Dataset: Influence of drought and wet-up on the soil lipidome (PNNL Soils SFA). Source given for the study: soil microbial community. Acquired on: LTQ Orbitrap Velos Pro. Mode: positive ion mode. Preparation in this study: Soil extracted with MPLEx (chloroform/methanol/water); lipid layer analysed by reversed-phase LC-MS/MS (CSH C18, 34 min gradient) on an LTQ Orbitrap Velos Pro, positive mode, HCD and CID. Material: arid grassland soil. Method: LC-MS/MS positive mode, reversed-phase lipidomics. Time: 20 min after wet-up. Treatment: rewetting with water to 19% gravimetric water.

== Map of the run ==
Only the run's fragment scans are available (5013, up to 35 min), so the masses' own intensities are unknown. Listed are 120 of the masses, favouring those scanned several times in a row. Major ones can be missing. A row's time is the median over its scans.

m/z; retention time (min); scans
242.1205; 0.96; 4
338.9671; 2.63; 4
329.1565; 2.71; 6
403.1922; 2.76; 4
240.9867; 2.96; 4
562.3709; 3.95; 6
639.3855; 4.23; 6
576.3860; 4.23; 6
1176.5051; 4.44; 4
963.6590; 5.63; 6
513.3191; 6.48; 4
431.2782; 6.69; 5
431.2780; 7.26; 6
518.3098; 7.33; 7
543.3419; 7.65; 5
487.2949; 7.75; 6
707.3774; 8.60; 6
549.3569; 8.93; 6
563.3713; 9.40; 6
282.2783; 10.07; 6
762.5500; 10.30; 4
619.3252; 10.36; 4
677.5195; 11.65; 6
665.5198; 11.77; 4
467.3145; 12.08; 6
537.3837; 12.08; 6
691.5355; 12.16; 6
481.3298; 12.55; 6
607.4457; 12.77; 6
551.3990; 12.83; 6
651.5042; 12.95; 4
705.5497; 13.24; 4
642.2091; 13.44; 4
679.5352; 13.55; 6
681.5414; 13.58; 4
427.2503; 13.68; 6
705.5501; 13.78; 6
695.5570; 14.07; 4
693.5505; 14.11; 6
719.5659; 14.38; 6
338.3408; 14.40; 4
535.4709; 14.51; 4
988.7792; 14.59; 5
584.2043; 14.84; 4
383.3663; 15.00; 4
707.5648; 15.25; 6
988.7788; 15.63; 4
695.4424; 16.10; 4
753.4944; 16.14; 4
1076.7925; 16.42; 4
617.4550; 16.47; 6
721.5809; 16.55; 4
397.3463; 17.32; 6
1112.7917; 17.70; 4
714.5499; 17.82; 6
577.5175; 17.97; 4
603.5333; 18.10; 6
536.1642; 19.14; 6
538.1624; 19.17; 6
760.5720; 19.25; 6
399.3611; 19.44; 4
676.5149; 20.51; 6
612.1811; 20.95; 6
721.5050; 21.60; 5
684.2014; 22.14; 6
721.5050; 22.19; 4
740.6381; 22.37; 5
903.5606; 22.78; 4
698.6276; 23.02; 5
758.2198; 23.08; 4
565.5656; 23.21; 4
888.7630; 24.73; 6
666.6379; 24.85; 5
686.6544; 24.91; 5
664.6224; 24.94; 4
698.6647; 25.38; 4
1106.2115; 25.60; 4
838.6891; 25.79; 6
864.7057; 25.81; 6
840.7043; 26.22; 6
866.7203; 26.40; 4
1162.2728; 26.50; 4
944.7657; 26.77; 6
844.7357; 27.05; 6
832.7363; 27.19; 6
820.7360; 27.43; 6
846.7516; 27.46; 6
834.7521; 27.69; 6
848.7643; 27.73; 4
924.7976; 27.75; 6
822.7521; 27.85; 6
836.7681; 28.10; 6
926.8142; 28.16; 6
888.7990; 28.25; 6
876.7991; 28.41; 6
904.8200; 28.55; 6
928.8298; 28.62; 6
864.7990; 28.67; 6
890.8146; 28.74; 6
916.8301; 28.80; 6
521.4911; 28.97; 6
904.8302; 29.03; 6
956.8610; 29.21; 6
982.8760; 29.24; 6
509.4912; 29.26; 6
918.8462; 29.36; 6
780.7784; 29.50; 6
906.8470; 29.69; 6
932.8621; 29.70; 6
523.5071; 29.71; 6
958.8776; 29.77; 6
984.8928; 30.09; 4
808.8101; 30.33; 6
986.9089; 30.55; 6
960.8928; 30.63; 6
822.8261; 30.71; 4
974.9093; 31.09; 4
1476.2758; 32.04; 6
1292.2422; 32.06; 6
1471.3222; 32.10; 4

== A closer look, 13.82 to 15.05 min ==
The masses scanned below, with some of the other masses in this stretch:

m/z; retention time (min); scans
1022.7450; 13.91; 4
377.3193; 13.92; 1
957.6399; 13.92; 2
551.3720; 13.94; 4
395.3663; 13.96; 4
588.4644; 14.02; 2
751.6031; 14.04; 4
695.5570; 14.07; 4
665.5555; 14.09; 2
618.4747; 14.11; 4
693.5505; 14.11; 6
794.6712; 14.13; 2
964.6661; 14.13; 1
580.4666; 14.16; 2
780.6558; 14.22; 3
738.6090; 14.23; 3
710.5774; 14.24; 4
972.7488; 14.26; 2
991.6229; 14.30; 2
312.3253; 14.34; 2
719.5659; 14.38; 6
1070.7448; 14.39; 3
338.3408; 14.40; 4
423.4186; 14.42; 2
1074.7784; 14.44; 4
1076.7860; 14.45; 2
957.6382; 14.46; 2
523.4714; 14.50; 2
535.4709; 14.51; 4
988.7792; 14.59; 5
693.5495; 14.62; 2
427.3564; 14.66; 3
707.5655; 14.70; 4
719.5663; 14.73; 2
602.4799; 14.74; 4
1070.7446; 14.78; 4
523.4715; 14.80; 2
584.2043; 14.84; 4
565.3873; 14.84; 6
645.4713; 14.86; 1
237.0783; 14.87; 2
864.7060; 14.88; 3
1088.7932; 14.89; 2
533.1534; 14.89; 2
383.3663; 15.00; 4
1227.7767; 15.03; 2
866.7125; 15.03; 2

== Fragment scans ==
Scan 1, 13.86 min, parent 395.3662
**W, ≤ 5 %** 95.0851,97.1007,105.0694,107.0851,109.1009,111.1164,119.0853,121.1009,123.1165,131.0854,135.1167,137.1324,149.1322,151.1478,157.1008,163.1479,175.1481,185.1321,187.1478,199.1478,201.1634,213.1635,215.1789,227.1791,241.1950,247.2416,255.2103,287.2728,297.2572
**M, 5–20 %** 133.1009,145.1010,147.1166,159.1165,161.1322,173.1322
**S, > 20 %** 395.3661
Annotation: Tentative composition C29H47+. Likely class: Steroids and steroid derivatives.
Assigned peaks: 95.0851 C7H11+; 97.1007 C7H13+; 105.0694 C8H9+; 107.0851 C8H11+; 109.1009 C8H13+; 111.1164 C8H15+; 119.0853 C9H11+; 121.1009 C9H13+; 123.1165 C9H15+; 131.0854 C10H11+; 133.1009 C10H13+; 135.1167 C10H15+; 137.1324 C10H17+; 145.1010 C11H13+; 147.1166 C11H15+; 149.1322 C11H17+; 151.1478 C11H19+; 157.1008 C12H13+; 159.1165 C12H15+; 161.1322 C12H17+; 163.1479 C12H19+; 173.1322 C13H17+; 175.1481 C13H19+; 185.1321 C14H17+; 187.1478 C14H19+; 199.1478 C15H19+ loss of C14H28; 201.1634 C15H21+ loss of C14H26; 213.1635 C16H21+ loss of C13H26; 215.1789 C16H23+ loss of C13H24; 227.1791 C17H23+ loss of C12H24; 241.1950 C18H25+ loss of C11H22; 247.2416 C18H31+ loss of C11H16; 255.2103 C19H27+ loss of C10H20; 287.2728 C21H35+ loss of C8H12; 297.2572 C22H33+ loss of C7H14; 395.3661 C29H47+ (precursor)
Structure candidates, most likely first: Ikshusterol, CCC(CCC(C)C1CCC2C3C(O)C=C4CC(O)CCC4(C)C3CCC12C)C(C)C as [M+H-2H2O]+: 0.19; Stigmast-4-ene-3,6-diol, CCC(CCC(C)C1CCC2C3CC(O)C4=CC(O)CCC4(C)C3CCC12C)C(C)C as [M+H-2H2O]+: 0.04; CCC(CCC(C)C1CCC2C3C=CC4=CC=CCC4(C)C3CCC12C)C(C)C as [M+H]+: 0.04; other: 0.73

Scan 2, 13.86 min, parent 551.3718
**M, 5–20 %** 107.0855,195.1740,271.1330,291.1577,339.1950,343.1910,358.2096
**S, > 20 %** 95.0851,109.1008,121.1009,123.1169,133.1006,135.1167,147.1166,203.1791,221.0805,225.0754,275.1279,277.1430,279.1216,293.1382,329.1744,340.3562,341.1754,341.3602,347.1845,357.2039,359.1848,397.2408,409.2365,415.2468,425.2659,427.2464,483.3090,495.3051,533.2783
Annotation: Tentative composition C35H51O5+. Likely class: Prenol lipids.
Assigned peaks: 95.0851 C7H11+; 107.0855 C8H11+; 109.1008 C8H13+; 121.1009 C9H13+; 123.1169 C9H15+; 133.1006 C10H13+; 135.1167 C10H15+; 147.1166 C11H15+; 195.1740 C13H23O+; 203.1791 C15H23+; 221.0805 C12H13O4+; 225.0754 C11H13O5+; 271.1330 C17H19O3+; 275.1279 C16H19O4+; 277.1430 C16H21O4+; 279.1216 C15H19O5+; 291.1577 C17H23O4+; 293.1382 C16H21O5+; 329.1744 C20H25O4+; 339.1950 C22H27O3+; 341.1754 C21H25O4+; 343.1910 C21H27O4+; 347.1845 C20H27O5+; 357.2039 C22H29O4+ loss of C13H22O; 359.1848 C21H27O5+ loss of C14H24; 409.2365 C26H33O4+ loss of C9H18O; 415.2468 C25H35O5+ loss of C10H16; 425.2659 C27H37O4+ loss of C8H14O; 427.2464 C26H35O5+ loss of C9H16; 483.3090 C30H43O5+ loss of C5H8
Structure candidates for C35H50O5 [M+H]+, most likely first: CC(C)=CCCC1(C)C(CC=C(C)C)CC2(CC=C(C)C)C(=O)C1(C(=O)C(C)C)C(=O)C1=C2OC(C)(C)C2OC12 (in silico): 0.06; CC(C)=CCCC(C)=CCC12CC3C(C4OC4(C)C)C(CC=C(C)C)(C1=O)C(=O)C(C(=O)C(C)C)(C2=O)C3(C)C: 0.04; other: 0.90

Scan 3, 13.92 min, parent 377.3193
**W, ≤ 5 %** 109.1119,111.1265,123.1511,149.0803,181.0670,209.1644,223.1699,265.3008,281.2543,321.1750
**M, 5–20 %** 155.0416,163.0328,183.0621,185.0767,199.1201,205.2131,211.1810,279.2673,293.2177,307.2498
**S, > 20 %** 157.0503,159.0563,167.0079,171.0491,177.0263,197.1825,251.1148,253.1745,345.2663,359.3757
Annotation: Ion formula C28H41+; adduct and structure open. This scan alone may not settle the call. Much of the strong signal is not assigned to this ion.

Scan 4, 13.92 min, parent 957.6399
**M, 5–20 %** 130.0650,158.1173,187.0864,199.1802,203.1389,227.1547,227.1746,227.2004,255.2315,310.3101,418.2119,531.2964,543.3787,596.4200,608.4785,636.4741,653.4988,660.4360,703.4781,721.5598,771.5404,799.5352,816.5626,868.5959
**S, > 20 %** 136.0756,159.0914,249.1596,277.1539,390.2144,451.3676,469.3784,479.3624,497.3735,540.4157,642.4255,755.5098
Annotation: By mass alone: 159.0914 C10H11N2+, 158.1173 C8H16NO2+, 136.0756 C8H10NO+, 130.0650 C9H8N+. Commonly read as 159.0914 (tryptophan immonium), 136.0756 (tyrosine immonium), though other structures fit.

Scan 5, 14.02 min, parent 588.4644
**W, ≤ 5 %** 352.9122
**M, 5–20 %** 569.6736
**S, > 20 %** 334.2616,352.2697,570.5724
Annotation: Ion formula C33H66NO5S+; adduct and structure open. This scan alone may not settle the call. Much of the strong signal is not assigned to this ion.

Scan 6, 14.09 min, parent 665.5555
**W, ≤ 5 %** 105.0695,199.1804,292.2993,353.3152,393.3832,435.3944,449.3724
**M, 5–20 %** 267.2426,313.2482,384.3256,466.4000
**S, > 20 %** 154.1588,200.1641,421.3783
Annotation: By mass alone: 154.1588 C10H20N+. Tentative formulas, best first: C38H73N4O5+ 0.12.

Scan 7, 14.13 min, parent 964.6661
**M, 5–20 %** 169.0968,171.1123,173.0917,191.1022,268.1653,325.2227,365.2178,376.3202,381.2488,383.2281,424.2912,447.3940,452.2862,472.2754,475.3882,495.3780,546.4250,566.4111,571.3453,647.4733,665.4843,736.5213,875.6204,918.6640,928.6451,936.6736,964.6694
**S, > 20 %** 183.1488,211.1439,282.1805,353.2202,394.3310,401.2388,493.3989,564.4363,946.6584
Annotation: [M+H]+ of C50H89N7O11; probably Peptidolipin NA, CCCCCCCCCCCCCCCCCC1CC(=O)NC(C(C)O)C(=O)NC(C(C)C)C(=O)NC(C)C(=O)N2CCCC2C(=O)NC(C(C)CC)C(=O)NC(C)C(=O)NC(C(C)O)C(=O)O1 or a near isomer. Likely class: Peptidomimetics.
Assigned peaks: 169.0968 C8H13N2O2+; 171.1123 C8H15N2O2+; 173.0917 C7H13N2O3+; 183.1488 C10H19N2O+; 191.1022 C7H15N2O4+; 211.1439 C11H19N2O2+; 268.1653 C13H22N3O3+; 282.1805 C14H24N3O3+; 376.3202 C24H42NO2+; 394.3310 C24H44NO3+; 447.3940 C28H51N2O2+; 475.3882 C29H51N2O3+; 546.4250 C32H56N3O4+; 566.4111 C26H56N5O8+; 736.5213 C39H70N5O8+; 875.6204 C47H83N6O9+ loss of C3H7NO2; 918.6640 C49H88N7O9+ loss of CH2O2; 928.6451 C50H86N7O9+ loss of 2 H2O; 936.6736 C49H90N7O10+ loss of CO; 946.6584 C50H88N7O10+ loss of H2O; 964.6694 C50H90N7O11+ (precursor)

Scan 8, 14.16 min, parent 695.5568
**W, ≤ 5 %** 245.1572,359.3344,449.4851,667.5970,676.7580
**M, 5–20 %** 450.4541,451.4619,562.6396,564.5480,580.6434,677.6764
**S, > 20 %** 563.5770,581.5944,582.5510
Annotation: Reads as inorganic or metal-containing ion.

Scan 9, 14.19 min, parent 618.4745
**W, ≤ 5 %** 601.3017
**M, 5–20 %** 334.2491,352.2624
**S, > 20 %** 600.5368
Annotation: Ion formula C34H68NO6S+; adduct and structure open. This scan alone may not settle the call. Much of the strong signal is not assigned to this ion.

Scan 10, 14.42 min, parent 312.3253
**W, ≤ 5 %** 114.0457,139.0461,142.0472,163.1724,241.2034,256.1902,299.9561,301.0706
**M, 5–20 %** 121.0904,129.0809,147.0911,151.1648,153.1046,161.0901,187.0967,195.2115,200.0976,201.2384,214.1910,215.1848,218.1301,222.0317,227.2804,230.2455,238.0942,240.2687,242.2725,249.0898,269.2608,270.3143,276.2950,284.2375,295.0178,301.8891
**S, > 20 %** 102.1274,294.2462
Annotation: Tentative composition C20H42NO+. Much of the strong signal is not assigned to this ion.

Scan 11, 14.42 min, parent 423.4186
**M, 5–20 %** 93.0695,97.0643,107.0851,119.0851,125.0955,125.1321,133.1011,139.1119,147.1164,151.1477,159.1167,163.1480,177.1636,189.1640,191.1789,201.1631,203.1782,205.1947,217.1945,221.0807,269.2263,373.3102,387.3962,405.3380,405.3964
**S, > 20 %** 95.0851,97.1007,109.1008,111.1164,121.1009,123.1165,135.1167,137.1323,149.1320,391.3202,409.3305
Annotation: By mass alone: 163.1480 C12H19+, 159.1167 C12H15+, 151.1477 C11H19+, 149.1320 C11H17+, 147.1164 C11H15+, 139.1119 C9H15O+, 137.1323 C10H17+, 135.1167 C10H15+, 133.1011 C10H13+, 125.1321 C9H17+, 123.1165 C9H15+, 121.1009 C9H13+, 119.0851 C9H11+, 111.1164 C8H15+, 109.1008 C8H13+, 107.0851 C8H11+, 97.1007 C7H13+, 95.0851 C7H11+, 93.0695 C7H9+.

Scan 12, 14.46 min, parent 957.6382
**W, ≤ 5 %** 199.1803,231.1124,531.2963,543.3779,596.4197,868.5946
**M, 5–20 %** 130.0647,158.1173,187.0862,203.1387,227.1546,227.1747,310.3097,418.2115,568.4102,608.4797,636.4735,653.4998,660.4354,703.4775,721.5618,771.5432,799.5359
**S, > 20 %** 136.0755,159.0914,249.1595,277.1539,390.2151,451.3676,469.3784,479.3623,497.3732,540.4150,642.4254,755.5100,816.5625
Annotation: By mass alone: 159.0914 C10H11N2+, 158.1173 C8H16NO2+, 136.0755 C8H10NO+, 130.0647 C9H8N+. Commonly read as 159.0914 (tryptophan immonium), 136.0755 (tyrosine immonium), though other structures fit.

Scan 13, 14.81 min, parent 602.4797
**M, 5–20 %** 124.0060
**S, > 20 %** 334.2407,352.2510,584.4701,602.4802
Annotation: Tentative composition C34H68NO5S+. This scan alone may not settle the call.
Assigned peaks: 124.0060 C2H6NO3S+; 334.2407 C17H36NO3S+; 352.2510 C17H38NO4S+; 584.4701 C34H66NO4S+ loss of H2O; 602.4802 C34H68NO5S+ (precursor)
Structure candidates for C34H69NO6S [M+H-H2O]+, most likely first: Sulfobacin A, CC(C)CCCCCCCCCCCC(O)CC(=O)NC(CS(=O)(=O)O)C(O)CCCCCCCCCCCC(C)C: 0.12; other: 0.88

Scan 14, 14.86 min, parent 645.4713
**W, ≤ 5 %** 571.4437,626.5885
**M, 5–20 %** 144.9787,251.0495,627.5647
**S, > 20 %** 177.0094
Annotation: Tentative composition C39H65O7+. This scan alone may not settle the call. Much of the strong signal is not assigned to this ion.

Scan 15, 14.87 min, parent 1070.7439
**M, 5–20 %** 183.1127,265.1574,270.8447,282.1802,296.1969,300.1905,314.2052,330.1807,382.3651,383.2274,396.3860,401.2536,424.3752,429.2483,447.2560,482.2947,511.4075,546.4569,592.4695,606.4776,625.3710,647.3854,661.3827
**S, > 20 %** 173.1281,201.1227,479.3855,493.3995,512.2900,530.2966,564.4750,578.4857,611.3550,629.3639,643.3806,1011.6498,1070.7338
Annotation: By mass alone: 173.1281 C8H17N2O2+.

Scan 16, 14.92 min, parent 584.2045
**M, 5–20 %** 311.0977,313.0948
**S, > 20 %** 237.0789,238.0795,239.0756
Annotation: Tentative formulas, best first: C29H34N3O8S+ 0.15.

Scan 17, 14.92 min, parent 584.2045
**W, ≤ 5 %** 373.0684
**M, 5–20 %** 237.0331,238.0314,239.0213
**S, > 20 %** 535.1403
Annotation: Tentative formulas, best first: C29H34N3O8S+ 0.13.

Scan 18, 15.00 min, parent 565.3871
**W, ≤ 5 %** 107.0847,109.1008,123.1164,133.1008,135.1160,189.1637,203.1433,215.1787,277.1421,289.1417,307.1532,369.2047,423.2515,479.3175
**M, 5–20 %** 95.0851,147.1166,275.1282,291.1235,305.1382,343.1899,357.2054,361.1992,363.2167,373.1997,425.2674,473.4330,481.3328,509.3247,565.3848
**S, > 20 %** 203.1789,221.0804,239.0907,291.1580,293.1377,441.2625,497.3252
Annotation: Ion C36H53O5+, likely [M+H]+ of C36H52O5; structure open.
Assigned peaks: 95.0851 C7H11+; 107.0847 C8H11+; 109.1008 C8H13+; 123.1164 C9H15+; 133.1008 C10H13+; 135.1160 C10H15+; 147.1166 C11H15+; 189.1637 C14H21+; 203.1433 C14H19O+; 203.1789 C15H23+; 215.1787 C16H23+; 221.0804 C12H13O4+; 239.0907 C12H15O5+; 275.1282 C16H19O4+; 277.1421 C16H21O4+; 289.1417 C17H21O4+; 291.1580 C17H23O4+; 293.1377 C16H21O5+; 305.1382 C17H21O5+; 307.1532 C17H23O5+; 343.1899 C21H27O4+; 357.2054 C22H29O4+; 361.1992 C21H29O5+; 363.2167 C21H31O5+; 369.2047 C23H29O4+ loss of C13H24O; 373.1997 C22H29O5+ loss of C14H24; 423.2515 C27H35O4+ loss of C9H18O; 425.2674 C27H37O4+ loss of C9H16O; 441.2625 C27H37O5+ loss of C9H16; 497.3252 C31H45O5+ loss of C5H8; 509.3247 C32H45O5+ loss of C4H8; 565.3848 C36H53O5+ (precursor)
Structure candidates for C36H52O5 [M+H]+, most likely first: CCC(C)C(=O)C12C(=O)C3=C(OC(C)(C)C4OC34)C(CC=C(C)C)(CC(CC=C(C)C)C1(C)CCC=C(C)C)C2=O (in silico): 0.14; other: 0.86

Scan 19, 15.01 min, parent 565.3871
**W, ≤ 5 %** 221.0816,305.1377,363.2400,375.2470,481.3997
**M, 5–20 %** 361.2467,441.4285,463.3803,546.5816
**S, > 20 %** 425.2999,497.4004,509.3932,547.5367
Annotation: Tentative composition C36H53O5+. This scan alone may not settle the call. Much of the strong signal is not assigned to this ion.

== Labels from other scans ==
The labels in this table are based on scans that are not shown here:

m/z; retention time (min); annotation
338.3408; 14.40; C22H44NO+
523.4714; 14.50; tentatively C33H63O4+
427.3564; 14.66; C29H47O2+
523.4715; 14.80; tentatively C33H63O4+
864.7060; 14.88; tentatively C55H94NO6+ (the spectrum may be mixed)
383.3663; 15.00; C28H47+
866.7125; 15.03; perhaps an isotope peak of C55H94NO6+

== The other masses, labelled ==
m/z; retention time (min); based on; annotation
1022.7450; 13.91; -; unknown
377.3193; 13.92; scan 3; probably C28H41+ (the spectrum may be mixed)
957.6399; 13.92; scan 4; unknown
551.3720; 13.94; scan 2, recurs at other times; tentatively C35H51O5+ (perhaps background, or a peak's tail)
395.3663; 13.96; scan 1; tentatively C29H47+
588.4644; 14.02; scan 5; probably C33H66NO5S+ (the spectrum may be mixed)
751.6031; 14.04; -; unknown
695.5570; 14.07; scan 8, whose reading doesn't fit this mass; unknown
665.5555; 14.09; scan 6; unknown
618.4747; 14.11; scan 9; probably C34H68NO6S+ (the spectrum may be mixed)
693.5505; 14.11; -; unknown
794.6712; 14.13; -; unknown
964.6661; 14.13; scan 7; likely Peptidolipin NA or an isomer, C50H89N7O11 [M+H]+
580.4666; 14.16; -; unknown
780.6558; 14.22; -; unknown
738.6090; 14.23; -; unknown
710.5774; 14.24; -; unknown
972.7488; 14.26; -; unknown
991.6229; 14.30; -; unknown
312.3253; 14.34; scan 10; tentatively C20H42NO+ (the spectrum may be mixed)
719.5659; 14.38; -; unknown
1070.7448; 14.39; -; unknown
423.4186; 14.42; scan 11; unknown
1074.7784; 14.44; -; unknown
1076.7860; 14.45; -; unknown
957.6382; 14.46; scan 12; unknown
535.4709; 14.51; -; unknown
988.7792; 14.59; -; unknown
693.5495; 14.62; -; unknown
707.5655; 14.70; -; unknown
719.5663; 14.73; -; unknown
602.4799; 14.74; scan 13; tentatively C34H68NO5S+
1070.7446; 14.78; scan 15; unknown
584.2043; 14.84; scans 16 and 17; unknown
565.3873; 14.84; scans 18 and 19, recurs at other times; probably C36H52O5 [M+H]+ (perhaps background, or a peak's tail)
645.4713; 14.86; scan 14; tentatively C39H65O7+ (the spectrum may be mixed)
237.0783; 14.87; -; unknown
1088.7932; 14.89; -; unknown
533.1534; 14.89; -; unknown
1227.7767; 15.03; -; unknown